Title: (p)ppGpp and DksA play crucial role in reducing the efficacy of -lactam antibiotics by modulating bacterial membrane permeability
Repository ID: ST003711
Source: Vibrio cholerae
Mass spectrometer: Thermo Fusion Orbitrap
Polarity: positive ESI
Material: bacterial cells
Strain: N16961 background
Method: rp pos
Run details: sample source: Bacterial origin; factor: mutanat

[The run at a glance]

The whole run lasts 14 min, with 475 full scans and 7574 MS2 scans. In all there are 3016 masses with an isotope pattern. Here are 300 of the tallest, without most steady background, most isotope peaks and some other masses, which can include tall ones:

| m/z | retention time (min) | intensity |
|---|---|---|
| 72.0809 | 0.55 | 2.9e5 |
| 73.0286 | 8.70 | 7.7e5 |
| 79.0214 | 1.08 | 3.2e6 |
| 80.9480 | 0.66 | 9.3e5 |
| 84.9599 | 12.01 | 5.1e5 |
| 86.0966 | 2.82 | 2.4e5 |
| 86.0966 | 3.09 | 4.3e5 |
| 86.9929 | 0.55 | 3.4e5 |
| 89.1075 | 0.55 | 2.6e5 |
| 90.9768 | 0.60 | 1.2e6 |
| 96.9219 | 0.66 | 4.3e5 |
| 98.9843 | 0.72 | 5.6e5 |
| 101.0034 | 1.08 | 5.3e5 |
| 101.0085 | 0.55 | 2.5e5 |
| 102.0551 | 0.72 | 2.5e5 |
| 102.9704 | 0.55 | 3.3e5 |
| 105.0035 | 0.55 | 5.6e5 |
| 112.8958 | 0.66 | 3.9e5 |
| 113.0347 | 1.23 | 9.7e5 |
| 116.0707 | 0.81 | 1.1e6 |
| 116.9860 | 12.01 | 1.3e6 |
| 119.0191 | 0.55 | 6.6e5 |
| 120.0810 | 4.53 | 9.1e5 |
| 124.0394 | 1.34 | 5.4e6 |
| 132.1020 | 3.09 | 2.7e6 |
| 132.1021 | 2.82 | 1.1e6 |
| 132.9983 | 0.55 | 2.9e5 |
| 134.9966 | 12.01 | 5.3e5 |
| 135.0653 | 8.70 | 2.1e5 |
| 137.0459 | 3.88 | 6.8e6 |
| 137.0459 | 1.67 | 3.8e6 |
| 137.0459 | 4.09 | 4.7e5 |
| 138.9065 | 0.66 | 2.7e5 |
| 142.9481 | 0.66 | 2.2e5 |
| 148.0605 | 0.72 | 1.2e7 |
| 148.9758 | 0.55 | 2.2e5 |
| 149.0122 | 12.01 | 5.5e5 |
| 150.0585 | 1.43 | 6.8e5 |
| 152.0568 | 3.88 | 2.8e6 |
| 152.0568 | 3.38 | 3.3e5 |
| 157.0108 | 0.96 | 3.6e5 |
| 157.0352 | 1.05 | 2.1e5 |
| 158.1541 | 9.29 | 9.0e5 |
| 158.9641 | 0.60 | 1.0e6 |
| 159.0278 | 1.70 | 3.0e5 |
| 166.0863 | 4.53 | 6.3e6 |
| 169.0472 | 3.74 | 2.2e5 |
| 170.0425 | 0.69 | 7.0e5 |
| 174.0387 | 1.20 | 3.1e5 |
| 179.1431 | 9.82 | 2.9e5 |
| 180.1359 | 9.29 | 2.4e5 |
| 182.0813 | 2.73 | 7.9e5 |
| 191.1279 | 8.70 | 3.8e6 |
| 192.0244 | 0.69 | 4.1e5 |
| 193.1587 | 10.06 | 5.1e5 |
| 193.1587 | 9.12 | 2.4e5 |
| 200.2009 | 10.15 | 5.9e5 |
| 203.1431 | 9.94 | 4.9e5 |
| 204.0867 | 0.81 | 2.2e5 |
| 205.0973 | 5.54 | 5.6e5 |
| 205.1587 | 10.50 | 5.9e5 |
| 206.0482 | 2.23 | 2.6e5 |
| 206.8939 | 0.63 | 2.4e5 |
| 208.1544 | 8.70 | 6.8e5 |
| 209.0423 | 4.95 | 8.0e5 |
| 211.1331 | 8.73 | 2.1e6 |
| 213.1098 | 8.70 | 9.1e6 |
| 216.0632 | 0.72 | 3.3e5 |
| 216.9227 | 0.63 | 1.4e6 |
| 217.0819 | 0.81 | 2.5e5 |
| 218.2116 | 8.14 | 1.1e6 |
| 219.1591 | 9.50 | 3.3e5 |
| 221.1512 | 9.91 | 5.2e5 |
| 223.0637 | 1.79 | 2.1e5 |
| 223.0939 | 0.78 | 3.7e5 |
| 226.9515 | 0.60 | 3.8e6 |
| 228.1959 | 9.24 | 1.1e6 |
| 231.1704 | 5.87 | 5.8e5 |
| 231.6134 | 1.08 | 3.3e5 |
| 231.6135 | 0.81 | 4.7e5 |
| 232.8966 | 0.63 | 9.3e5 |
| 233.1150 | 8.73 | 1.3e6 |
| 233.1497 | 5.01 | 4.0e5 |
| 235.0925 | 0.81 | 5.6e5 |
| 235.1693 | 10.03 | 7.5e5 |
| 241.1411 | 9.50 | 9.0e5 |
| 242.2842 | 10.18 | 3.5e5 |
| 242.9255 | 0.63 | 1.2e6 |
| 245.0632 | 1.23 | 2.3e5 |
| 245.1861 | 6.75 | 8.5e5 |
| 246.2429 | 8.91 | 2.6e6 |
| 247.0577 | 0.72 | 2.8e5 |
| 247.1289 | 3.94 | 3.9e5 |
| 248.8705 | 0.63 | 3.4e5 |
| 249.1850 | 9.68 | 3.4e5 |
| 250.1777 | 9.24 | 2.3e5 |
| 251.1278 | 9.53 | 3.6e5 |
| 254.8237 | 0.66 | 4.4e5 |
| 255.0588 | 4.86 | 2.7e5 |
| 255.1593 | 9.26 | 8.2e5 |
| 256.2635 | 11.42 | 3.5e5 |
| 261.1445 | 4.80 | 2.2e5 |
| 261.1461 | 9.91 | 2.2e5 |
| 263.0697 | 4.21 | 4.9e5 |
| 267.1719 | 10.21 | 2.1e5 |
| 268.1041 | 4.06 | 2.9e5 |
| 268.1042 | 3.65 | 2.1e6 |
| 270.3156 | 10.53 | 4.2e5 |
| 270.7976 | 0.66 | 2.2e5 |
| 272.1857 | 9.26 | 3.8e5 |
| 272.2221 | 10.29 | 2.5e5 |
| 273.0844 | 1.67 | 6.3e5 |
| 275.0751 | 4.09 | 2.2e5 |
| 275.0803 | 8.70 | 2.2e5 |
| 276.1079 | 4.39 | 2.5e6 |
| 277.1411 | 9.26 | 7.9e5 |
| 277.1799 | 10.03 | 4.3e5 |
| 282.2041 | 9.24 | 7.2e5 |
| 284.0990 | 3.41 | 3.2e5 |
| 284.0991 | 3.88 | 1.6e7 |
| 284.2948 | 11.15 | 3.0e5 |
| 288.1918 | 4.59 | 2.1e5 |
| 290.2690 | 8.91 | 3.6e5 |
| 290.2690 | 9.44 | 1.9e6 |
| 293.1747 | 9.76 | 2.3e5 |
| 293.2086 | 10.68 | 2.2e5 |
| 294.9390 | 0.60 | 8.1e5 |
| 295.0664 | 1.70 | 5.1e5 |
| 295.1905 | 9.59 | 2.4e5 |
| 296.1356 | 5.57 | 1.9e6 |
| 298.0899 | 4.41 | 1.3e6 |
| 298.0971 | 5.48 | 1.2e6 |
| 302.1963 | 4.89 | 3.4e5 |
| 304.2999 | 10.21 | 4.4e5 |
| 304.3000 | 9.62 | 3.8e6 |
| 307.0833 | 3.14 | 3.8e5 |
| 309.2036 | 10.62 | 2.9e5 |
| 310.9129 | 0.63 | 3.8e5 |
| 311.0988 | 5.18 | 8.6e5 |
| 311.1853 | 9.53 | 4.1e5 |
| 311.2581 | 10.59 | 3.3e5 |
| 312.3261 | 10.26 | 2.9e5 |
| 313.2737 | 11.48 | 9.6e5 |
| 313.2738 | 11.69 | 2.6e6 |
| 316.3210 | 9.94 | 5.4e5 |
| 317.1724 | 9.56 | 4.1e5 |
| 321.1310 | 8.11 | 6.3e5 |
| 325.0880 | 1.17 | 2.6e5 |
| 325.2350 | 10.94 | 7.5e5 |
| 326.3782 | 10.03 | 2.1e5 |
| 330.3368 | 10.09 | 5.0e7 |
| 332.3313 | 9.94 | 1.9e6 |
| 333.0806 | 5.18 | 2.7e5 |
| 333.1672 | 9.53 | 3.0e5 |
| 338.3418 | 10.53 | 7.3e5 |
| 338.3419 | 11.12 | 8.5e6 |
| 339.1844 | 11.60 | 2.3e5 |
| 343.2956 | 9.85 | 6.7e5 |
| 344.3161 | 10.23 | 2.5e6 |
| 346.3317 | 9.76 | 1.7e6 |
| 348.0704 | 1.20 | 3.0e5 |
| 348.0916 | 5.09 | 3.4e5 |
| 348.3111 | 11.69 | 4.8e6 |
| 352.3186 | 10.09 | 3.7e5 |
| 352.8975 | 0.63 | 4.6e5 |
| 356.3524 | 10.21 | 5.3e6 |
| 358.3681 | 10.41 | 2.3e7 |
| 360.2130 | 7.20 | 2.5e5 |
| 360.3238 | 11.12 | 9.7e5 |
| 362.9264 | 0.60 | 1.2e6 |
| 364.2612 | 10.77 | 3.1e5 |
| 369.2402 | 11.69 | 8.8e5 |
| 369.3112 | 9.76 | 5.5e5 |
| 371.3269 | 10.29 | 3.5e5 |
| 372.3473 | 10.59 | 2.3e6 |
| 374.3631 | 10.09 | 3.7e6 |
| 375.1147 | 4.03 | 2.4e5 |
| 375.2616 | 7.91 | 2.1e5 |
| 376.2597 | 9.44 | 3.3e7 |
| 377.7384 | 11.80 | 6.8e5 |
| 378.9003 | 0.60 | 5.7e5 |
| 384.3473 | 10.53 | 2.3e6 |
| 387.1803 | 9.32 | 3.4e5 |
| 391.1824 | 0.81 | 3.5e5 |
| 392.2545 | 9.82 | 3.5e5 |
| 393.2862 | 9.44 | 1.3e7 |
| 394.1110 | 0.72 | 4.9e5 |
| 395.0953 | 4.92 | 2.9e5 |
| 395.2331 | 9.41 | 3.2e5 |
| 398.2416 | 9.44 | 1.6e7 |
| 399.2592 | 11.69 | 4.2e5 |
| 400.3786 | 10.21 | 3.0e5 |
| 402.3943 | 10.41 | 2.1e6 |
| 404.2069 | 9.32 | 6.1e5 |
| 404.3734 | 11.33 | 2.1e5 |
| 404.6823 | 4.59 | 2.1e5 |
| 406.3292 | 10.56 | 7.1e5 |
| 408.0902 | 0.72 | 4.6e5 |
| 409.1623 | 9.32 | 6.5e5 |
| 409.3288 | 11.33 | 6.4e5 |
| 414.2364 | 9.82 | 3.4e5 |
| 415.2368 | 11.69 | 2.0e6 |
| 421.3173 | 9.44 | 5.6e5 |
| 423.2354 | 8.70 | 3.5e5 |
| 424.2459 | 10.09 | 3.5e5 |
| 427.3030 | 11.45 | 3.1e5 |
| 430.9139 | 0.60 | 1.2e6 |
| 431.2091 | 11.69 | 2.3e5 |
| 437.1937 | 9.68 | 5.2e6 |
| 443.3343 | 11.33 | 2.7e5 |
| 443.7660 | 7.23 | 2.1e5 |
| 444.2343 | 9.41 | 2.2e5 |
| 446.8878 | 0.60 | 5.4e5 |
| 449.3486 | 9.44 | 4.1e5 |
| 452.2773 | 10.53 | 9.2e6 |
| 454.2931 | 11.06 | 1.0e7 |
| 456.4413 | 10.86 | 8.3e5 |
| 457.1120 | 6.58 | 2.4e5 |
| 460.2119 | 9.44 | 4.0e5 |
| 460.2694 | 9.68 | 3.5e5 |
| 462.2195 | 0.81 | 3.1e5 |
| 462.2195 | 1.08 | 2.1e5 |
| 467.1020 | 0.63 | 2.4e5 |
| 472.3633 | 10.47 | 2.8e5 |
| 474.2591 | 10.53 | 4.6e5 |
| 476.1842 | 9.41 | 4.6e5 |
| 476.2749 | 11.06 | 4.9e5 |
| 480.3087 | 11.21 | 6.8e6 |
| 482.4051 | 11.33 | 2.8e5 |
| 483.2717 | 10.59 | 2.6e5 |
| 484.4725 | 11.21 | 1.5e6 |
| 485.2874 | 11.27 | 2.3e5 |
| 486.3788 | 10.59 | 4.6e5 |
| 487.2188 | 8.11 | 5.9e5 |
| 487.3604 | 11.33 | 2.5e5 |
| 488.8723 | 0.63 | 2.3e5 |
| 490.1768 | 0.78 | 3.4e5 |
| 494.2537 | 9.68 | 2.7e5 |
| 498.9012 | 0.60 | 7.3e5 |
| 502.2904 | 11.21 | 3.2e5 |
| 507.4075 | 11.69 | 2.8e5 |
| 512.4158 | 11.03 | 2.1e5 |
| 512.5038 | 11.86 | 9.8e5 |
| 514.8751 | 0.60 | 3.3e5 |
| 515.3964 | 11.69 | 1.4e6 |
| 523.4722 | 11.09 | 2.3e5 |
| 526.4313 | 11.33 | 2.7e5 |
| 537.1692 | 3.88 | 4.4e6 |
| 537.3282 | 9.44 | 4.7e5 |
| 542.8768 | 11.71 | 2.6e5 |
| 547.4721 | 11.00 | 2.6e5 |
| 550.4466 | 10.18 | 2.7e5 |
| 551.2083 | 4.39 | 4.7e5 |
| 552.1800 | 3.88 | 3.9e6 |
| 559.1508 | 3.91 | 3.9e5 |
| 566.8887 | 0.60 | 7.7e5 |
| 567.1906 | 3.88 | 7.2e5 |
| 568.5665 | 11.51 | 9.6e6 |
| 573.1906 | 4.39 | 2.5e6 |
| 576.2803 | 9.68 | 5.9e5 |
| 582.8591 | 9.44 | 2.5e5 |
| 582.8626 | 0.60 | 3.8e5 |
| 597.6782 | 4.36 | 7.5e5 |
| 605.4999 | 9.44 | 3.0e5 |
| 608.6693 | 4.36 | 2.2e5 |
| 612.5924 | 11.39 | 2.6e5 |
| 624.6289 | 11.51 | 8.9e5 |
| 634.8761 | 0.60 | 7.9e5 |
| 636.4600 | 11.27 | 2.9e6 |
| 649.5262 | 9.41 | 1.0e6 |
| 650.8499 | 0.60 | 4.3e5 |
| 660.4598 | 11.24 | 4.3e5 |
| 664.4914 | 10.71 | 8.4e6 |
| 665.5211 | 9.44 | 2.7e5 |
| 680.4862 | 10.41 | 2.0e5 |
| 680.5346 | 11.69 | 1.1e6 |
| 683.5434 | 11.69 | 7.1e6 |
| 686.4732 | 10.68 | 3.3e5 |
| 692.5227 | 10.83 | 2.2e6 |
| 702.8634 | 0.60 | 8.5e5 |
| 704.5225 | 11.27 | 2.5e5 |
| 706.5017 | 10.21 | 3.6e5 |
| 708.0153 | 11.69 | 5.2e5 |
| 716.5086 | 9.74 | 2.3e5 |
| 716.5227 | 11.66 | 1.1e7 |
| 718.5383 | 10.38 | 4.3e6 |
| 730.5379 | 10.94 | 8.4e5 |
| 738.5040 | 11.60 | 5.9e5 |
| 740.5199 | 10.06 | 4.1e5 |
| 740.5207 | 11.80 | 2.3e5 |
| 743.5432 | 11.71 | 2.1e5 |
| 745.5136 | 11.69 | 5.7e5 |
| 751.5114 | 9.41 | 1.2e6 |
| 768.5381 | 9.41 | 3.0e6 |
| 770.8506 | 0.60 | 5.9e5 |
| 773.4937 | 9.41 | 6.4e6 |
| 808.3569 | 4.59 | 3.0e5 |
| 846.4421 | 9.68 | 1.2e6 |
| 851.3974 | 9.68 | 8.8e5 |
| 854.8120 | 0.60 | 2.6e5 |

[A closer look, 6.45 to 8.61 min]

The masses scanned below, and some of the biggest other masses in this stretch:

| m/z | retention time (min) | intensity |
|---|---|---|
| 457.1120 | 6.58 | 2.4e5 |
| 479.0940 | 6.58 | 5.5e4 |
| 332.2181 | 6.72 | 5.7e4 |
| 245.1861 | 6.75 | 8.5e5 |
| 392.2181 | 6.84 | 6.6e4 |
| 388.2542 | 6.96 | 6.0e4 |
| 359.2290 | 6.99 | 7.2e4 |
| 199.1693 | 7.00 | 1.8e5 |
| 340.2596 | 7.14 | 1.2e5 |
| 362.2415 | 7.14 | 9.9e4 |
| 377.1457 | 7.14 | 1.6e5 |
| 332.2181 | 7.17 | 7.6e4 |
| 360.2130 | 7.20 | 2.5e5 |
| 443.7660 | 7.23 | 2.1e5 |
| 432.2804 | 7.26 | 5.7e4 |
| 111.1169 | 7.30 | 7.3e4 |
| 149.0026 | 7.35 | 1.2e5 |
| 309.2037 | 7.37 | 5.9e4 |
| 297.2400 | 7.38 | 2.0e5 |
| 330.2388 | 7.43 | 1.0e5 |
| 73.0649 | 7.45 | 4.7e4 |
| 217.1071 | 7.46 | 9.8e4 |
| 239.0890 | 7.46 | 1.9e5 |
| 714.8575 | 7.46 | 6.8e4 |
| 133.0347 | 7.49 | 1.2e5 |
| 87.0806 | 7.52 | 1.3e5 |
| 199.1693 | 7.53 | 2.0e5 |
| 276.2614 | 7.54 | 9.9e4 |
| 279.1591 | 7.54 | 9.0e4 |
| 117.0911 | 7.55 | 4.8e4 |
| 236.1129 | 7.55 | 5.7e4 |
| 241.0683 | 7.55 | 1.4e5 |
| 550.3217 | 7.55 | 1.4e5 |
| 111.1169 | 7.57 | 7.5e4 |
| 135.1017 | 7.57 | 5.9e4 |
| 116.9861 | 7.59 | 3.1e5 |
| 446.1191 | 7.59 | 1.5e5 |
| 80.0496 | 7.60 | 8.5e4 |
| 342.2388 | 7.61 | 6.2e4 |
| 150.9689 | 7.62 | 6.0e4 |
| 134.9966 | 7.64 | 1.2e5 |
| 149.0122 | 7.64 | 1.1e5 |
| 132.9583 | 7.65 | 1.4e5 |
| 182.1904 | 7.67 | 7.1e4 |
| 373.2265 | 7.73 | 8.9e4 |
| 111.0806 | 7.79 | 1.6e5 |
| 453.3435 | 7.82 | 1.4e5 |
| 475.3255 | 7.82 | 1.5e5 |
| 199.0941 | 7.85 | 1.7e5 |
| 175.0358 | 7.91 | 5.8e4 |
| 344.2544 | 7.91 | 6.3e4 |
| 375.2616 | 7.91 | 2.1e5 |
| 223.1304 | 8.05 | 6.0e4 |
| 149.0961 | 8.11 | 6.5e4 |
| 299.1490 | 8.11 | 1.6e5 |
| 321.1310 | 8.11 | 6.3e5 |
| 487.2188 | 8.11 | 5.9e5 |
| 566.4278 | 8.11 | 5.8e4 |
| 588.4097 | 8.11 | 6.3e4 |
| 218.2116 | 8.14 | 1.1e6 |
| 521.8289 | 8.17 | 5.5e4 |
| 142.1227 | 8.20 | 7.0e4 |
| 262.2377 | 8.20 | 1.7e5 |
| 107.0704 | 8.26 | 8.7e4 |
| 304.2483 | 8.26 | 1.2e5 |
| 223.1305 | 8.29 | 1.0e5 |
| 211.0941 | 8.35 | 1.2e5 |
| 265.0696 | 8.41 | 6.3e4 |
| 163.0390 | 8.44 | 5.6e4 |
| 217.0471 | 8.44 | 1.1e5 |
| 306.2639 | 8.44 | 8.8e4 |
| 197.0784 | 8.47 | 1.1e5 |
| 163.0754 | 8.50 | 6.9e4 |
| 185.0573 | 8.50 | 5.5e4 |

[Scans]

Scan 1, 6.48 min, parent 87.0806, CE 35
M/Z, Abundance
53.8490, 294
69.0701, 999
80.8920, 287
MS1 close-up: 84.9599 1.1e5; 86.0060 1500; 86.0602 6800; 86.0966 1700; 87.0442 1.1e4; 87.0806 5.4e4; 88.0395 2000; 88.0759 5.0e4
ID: Mass differences fit H2O to 69.0701. The ion is C5H11O+. This scan alone may not settle the call.
Possible structures for C5H10O [M+H]+ (probability):
Cyclopentanol, OC1CCCC1: 0.28
2-methyl-3-buten-2-ol, C=CC(C)(C)O: 0.05
2-Methyltetrahydrofuran, CC1CCCO1: 0.04
something else: 0.63

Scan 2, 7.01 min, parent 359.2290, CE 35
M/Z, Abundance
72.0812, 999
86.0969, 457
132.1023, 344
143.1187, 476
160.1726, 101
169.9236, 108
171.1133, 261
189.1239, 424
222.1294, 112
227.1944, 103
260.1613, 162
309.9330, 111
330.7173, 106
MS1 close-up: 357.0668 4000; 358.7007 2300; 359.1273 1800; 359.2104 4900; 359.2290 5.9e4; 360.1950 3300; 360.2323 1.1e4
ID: Peaks explained: 189.1239 C8H17N2O3+, 171.1133 C8H15N2O2+, 143.1187 C7H15N2O+, 132.1023 C6H14NO2+, 86.0969 C5H12N+, 72.0812 C4H10N+. Ion C16H31N4O5+, likely [M+H]+ of C16H30N4O5; structure open. Class: Polypeptides.

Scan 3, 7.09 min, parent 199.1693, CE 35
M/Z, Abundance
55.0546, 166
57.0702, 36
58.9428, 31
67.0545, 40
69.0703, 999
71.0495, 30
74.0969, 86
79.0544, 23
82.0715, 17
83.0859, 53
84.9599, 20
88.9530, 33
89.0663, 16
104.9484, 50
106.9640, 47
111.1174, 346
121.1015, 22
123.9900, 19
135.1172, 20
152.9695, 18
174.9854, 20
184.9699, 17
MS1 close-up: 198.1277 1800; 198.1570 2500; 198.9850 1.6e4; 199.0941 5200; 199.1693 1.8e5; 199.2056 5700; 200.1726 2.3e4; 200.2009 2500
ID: The ion is C12H23O2+.

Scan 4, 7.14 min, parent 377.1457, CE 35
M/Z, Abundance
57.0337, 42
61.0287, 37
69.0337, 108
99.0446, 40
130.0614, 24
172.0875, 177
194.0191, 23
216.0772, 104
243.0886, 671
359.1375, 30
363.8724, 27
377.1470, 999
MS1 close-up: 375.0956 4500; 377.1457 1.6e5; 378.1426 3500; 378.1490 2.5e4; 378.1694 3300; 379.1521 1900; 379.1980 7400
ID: Fragment formulas: 243.0886 C12H11N4O2+, 172.0875 C10H10N3+, 69.0337 C4H5O+. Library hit: Riboflavin; C17H20N4O6; [M+H]+; Cc1cc2nc3c(=O)[nH]c(=O)nc-3n(CC(O)C(O)C(O)CO)c2cc1C. (Organoheterocyclic compounds / Pteridines and derivatives)

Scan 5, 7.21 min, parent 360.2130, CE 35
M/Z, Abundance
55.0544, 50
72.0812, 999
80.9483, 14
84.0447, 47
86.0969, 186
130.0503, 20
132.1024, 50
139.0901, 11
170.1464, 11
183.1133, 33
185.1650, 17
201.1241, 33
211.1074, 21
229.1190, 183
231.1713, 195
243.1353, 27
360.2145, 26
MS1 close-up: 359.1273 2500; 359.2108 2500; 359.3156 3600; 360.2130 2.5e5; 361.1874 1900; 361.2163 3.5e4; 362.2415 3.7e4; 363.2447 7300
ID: Ion C16H30N3O6+, likely [M+H]+ of C16H29N3O6; structure open. Class: Carboxylic acids and derivatives.

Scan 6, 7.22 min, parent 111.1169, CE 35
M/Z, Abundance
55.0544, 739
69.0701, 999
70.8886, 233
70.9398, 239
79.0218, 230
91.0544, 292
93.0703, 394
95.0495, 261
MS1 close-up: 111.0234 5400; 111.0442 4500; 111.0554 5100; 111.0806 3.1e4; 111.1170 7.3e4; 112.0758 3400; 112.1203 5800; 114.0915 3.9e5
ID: The ion is C8H15+.

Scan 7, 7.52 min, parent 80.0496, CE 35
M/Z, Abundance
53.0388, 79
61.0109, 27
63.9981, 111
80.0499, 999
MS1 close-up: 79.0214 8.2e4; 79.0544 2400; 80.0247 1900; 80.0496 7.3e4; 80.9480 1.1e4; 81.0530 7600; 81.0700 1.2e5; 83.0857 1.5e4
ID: Mass differences fit HCN to 53.0388. Tentative composition C5H6N+.

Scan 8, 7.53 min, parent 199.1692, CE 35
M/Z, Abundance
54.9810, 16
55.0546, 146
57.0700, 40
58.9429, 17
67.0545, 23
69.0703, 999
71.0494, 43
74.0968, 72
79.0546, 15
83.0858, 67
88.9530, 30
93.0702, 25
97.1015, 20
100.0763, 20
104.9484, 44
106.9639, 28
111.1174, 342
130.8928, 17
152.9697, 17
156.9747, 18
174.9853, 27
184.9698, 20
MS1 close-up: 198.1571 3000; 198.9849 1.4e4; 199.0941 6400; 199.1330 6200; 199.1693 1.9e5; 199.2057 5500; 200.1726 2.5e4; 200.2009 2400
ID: Ion C12H23O2+, likely [M+H]+ of C12H22O2; structure open.

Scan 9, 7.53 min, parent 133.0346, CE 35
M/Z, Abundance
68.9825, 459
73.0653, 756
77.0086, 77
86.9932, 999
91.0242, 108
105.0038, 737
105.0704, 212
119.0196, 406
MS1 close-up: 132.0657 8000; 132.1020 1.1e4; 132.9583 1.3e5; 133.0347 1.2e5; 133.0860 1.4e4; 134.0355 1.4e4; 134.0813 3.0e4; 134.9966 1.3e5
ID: Reads as magnesium adduct ion (MgC3H9O4+). The spectrum may be mixed.

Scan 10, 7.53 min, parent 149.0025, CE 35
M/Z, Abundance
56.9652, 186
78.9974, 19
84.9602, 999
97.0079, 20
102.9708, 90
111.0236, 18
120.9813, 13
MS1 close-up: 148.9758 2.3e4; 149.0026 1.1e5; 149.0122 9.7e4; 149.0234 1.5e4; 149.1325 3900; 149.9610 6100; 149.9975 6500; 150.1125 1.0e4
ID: Reads as calcium adduct ion (CaC5H5N2O+). The spectrum may be mixed.

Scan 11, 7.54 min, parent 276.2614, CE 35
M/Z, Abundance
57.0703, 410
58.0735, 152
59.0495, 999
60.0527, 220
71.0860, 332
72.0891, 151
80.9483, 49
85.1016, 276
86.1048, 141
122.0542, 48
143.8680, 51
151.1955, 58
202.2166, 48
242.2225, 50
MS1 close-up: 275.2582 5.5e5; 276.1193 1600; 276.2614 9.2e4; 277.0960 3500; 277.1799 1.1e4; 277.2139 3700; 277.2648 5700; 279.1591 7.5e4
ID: Ion C16H35O3+, likely [M+H]+ of C16H34O3; structure open. What was isolated is the M+1 isotope of that ion.

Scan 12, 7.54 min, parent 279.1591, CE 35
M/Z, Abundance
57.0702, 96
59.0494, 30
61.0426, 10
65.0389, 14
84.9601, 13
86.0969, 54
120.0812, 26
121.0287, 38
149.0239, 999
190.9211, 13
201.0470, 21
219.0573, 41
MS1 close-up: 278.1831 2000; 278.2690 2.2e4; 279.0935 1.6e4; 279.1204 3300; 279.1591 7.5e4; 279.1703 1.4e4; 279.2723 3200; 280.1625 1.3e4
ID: Fragments: 149.0239 C8H5O3+, 57.0702 C4H9+. [M+H]+ of C16H22O4; probably Dibutyl phthalate, CCCCOC(=O)c1ccccc1C(=O)OCCCC or a near isomer. Class: Benzene and substituted derivatives.

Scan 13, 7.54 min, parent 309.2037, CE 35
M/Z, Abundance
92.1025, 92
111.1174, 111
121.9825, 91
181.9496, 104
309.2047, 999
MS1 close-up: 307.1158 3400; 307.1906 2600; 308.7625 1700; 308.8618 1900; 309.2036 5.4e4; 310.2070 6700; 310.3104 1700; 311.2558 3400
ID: The ion is C16H30NaO4+. This ion alone may not settle the call.

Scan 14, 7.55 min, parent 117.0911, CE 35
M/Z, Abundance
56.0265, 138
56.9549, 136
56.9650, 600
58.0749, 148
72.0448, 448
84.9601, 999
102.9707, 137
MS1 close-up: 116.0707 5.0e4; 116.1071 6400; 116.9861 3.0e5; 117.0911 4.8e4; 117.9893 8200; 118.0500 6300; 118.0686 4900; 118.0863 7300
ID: Ion C6H13O2+, likely [M+H]+ of C6H12O2; structure open. Some main peaks are unassigned, so the spectrum may be mixed. The spectrum may be mixed.

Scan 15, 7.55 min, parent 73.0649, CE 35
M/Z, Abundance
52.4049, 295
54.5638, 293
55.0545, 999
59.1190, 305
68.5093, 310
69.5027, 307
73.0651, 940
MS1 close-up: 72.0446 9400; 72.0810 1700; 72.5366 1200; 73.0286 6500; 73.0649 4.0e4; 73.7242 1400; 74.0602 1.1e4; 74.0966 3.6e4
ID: Mass differences fit H2O to 55.0545. The ion is C4H9O+. This scan alone may not settle the call.

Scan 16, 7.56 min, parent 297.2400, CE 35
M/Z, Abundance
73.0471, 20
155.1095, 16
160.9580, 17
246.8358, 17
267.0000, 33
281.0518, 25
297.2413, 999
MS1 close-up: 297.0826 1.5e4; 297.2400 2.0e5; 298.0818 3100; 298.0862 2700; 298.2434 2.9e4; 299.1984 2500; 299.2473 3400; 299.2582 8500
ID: Reads as siloxane background ion. This scan alone may not settle the call.

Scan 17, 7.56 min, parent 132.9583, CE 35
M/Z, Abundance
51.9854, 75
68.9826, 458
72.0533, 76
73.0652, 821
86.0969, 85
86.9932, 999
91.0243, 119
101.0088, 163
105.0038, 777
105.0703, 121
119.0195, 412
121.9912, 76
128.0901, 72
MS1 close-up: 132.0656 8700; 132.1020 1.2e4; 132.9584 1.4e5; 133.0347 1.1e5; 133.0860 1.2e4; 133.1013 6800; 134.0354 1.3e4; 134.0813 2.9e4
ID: Not annotated.

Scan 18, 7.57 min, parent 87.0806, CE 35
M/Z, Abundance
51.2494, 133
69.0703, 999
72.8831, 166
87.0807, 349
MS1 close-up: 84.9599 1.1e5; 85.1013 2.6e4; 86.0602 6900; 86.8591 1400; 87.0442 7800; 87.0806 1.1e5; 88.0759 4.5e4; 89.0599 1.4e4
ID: Mass differences fit H2O to 69.0703. Ion C5H11O+, likely [M+H]+ of C5H10O; structure open.
Possible structures for C5H10O [M+H]+ (probability):
Cyclopentanol, OC1CCCC1: 0.11
Methyl isopropyl ketone, CC(=O)C(C)C: 0.08
Isovaleraldehyde, CC(C)CC=O: 0.05
Pentanal, CCCCC=O: 0.04
2-methyl-3-buten-2-ol, C=CC(C)(C)O: 0.04
something else: 0.68

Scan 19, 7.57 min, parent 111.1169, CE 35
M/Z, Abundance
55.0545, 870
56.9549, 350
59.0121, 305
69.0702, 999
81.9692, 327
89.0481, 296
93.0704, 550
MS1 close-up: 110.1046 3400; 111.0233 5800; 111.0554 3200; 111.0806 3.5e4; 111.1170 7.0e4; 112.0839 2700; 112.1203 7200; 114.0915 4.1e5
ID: Mass differences fit C3H6 to 69.0702, C4H8 to 55.0545. The ion is C8H15+. This scan alone may not settle the call.

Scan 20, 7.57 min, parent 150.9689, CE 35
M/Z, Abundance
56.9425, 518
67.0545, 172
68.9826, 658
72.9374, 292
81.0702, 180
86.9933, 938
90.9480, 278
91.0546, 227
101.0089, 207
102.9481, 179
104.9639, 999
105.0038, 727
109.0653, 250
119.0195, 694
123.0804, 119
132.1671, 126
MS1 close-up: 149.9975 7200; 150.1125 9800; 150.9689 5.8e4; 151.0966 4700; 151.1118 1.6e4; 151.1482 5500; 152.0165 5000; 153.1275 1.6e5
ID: Reads as iron adduct ion (FeC2H7O4+).

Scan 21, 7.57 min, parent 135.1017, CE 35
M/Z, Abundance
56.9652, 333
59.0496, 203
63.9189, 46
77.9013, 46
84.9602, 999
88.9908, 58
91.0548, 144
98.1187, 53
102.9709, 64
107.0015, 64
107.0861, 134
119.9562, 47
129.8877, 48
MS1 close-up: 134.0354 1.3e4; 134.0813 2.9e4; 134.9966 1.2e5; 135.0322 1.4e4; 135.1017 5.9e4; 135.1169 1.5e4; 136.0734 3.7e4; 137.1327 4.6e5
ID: Tentative composition C6H15O3+. Some main peaks are unassigned, so the spectrum may be mixed. The spectrum may be mixed.

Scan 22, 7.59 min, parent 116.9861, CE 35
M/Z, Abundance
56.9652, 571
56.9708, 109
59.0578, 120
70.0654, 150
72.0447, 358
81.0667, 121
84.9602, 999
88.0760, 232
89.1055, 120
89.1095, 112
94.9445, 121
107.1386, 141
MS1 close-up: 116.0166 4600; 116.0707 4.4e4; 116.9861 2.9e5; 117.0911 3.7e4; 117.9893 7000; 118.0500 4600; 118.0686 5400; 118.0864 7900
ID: Reads as inorganic or metal-containing ion. This scan alone may not settle the call.

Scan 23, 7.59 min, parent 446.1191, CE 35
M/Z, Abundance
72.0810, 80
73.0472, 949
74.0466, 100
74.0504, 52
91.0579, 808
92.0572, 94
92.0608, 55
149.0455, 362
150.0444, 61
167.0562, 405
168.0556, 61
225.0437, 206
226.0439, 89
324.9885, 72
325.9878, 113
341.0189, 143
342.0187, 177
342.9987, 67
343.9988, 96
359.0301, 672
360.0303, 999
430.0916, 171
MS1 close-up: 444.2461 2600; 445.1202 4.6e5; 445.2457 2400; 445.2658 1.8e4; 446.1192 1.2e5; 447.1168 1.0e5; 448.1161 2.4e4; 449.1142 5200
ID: Reads as siloxane background ion.

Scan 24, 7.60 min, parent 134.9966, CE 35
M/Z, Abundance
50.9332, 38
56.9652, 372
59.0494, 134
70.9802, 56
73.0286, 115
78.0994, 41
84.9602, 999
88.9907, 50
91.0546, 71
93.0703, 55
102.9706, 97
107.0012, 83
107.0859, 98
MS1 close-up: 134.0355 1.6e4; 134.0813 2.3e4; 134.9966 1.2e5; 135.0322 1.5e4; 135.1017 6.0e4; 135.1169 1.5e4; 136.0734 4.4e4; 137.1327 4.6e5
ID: Reads as calcium adduct ion (CaC2H7O4+). The spectrum may be mixed.

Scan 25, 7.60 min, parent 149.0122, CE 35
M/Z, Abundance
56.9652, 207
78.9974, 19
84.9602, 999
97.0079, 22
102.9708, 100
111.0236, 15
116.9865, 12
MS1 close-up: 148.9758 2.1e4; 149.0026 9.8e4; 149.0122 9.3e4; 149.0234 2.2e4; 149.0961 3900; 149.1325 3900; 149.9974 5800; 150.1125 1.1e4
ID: Reads as calcium adduct ion (CaC3H9O4+). The spectrum may be mixed.

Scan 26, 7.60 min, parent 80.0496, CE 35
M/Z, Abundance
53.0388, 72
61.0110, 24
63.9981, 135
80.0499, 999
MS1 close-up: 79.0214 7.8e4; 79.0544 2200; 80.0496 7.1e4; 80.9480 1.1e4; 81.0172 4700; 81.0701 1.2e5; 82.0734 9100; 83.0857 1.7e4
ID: Mass differences fit HCN to 53.0388. Tentative composition C5H6N+.

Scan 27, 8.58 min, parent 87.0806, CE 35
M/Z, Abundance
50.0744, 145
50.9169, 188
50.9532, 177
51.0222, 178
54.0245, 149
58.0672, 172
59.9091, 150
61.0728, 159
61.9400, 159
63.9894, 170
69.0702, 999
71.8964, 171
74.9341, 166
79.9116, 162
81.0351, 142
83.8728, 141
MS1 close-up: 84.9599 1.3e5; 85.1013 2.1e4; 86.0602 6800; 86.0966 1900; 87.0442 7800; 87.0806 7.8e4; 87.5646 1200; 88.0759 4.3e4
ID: Mass differences fit H2O to 69.0702. Tentative composition C5H11O+. Some main peaks are unassigned, so the spectrum may be mixed.

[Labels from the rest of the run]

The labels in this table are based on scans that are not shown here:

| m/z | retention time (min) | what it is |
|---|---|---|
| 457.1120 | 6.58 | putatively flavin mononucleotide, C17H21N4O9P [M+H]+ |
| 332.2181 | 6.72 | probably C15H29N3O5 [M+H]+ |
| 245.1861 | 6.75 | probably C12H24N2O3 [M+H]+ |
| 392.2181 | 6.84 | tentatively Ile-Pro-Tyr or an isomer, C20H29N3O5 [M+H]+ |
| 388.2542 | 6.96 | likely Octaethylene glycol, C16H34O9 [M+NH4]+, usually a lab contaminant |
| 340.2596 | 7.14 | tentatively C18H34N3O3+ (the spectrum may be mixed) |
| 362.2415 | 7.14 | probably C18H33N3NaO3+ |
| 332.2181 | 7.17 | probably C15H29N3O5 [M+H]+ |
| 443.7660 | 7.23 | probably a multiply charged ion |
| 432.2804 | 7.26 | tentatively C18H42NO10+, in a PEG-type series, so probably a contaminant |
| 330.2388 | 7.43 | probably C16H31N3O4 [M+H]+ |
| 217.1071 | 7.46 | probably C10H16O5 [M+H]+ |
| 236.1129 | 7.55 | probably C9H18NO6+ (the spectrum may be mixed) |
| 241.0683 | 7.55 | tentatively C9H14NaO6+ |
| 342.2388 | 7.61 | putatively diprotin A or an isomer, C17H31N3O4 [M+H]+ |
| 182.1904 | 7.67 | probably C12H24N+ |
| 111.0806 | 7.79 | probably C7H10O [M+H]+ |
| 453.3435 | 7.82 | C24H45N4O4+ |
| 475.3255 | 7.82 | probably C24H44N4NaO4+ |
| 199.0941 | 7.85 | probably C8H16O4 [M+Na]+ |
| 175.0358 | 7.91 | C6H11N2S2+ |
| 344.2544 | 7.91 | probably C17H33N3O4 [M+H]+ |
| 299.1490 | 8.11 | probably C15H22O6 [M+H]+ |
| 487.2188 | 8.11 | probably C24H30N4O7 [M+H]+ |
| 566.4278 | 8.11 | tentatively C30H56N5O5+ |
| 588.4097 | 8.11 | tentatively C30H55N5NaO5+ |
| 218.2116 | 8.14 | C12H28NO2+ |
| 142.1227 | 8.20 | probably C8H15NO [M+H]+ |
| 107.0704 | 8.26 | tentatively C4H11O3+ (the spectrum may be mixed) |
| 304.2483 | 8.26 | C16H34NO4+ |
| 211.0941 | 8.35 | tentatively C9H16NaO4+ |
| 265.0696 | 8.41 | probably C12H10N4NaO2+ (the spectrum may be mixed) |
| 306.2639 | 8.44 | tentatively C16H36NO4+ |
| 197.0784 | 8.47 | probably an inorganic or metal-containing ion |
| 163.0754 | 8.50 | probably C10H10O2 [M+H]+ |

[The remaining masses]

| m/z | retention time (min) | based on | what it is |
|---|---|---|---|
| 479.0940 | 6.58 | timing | probably [M+Na]+ of the molecule that gives 457.1120 (putatively flavin mononucleotide) |
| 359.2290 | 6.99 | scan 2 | probably C16H30N4O5 [M+H]+ |
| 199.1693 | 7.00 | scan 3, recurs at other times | C12H23O2+ (perhaps background, or a peak's tail) |
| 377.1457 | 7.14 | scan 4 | putatively Riboflavin, C17H20N4O6 [M+H]+ |
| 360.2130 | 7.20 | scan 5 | probably C16H29N3O6 [M+H]+ |
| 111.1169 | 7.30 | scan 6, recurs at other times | C8H15+ (perhaps background, or a peak's tail) |
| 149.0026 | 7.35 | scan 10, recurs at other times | probably a calcium adduct ion (perhaps background, or a peak's tail) |
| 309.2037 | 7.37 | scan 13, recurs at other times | probably C16H30NaO4+ (perhaps background, or a peak's tail) |
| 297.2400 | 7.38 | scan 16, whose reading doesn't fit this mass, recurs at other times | not assigned (perhaps background, or a peak's tail) |
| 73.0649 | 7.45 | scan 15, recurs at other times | probably C4H9O+ (perhaps background, or a peak's tail) |
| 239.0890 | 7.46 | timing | probably [M+Na]+ of the molecule that gives 217.1071 (C10H16O5) |
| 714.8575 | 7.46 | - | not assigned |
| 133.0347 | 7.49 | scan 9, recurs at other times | probably a magnesium adduct ion (perhaps background, or a peak's tail) |
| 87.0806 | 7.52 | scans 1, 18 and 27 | probably C5H10O [M+H]+ |
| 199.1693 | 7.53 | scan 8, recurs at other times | probably C12H22O2 [M+H]+ (perhaps background, or a peak's tail) |
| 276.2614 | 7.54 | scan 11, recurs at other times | perhaps an isotope peak of C16H35O3+ (perhaps background, or a peak's tail) |
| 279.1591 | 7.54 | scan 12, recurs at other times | likely Dibutyl phthalate or an isomer, C16H22O4 [M+H]+, usually a lab contaminant (perhaps background, or a peak's tail) |
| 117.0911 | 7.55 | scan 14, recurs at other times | probably C6H12O2 [M+H]+ (the spectrum may be mixed) (perhaps background, or a peak's tail) |
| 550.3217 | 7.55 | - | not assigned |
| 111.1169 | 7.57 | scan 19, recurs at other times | probably C8H15+ (perhaps background, or a peak's tail) |
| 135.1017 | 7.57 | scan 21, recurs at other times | tentatively C6H15O3+ (the spectrum may be mixed) (perhaps background, or a peak's tail) |
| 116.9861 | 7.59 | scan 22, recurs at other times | probably an inorganic or metal-containing ion (perhaps background, or a peak's tail) |
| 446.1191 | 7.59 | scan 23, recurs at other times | probably a siloxane background ion (perhaps background, or a peak's tail) |
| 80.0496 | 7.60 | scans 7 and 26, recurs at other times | tentatively C5H6N+ (perhaps background, or a peak's tail) |
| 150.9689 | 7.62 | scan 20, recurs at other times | probably an iron adduct ion (perhaps background, or a peak's tail) |
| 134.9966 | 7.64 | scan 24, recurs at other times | probably a calcium adduct ion (perhaps background, or a peak's tail) |
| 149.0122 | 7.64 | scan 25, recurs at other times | probably a calcium adduct ion (perhaps background, or a peak's tail) |
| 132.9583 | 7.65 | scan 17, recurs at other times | not assigned (perhaps background, or a peak's tail) |
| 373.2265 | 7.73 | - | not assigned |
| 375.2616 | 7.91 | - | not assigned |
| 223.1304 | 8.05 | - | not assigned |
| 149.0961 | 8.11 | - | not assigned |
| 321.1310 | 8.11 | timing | probably [M+Na]+ of the molecule that gives 299.1490 (C15H22O6) |
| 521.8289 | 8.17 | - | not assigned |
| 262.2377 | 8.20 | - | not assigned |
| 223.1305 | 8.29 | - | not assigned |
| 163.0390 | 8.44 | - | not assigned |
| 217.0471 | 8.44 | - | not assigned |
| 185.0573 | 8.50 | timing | probably [M+Na]+ of the molecule that gives 163.0754 (C10H10O2) |

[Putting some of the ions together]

- At 6.58 min, 2 masses probably come from one molecule, putatively flavin mononucleotide (C17H21N4O9P): 457.1120 [M+H]+ and 479.0940 [M+Na]+.
- At 7.46 min, 2 masses probably come from one molecule, C10H16O5: 217.1071 [M+H]+ and 239.0890 [M+Na]+.
- At 8.11 min, 2 masses probably come from one molecule, C15H22O6: 299.1490 [M+H]+ and 321.1310 [M+Na]+.
- At 8.50 min, 2 masses probably come from one molecule, C10H10O2: 163.0754 [M+H]+ and 185.0573 [M+Na]+.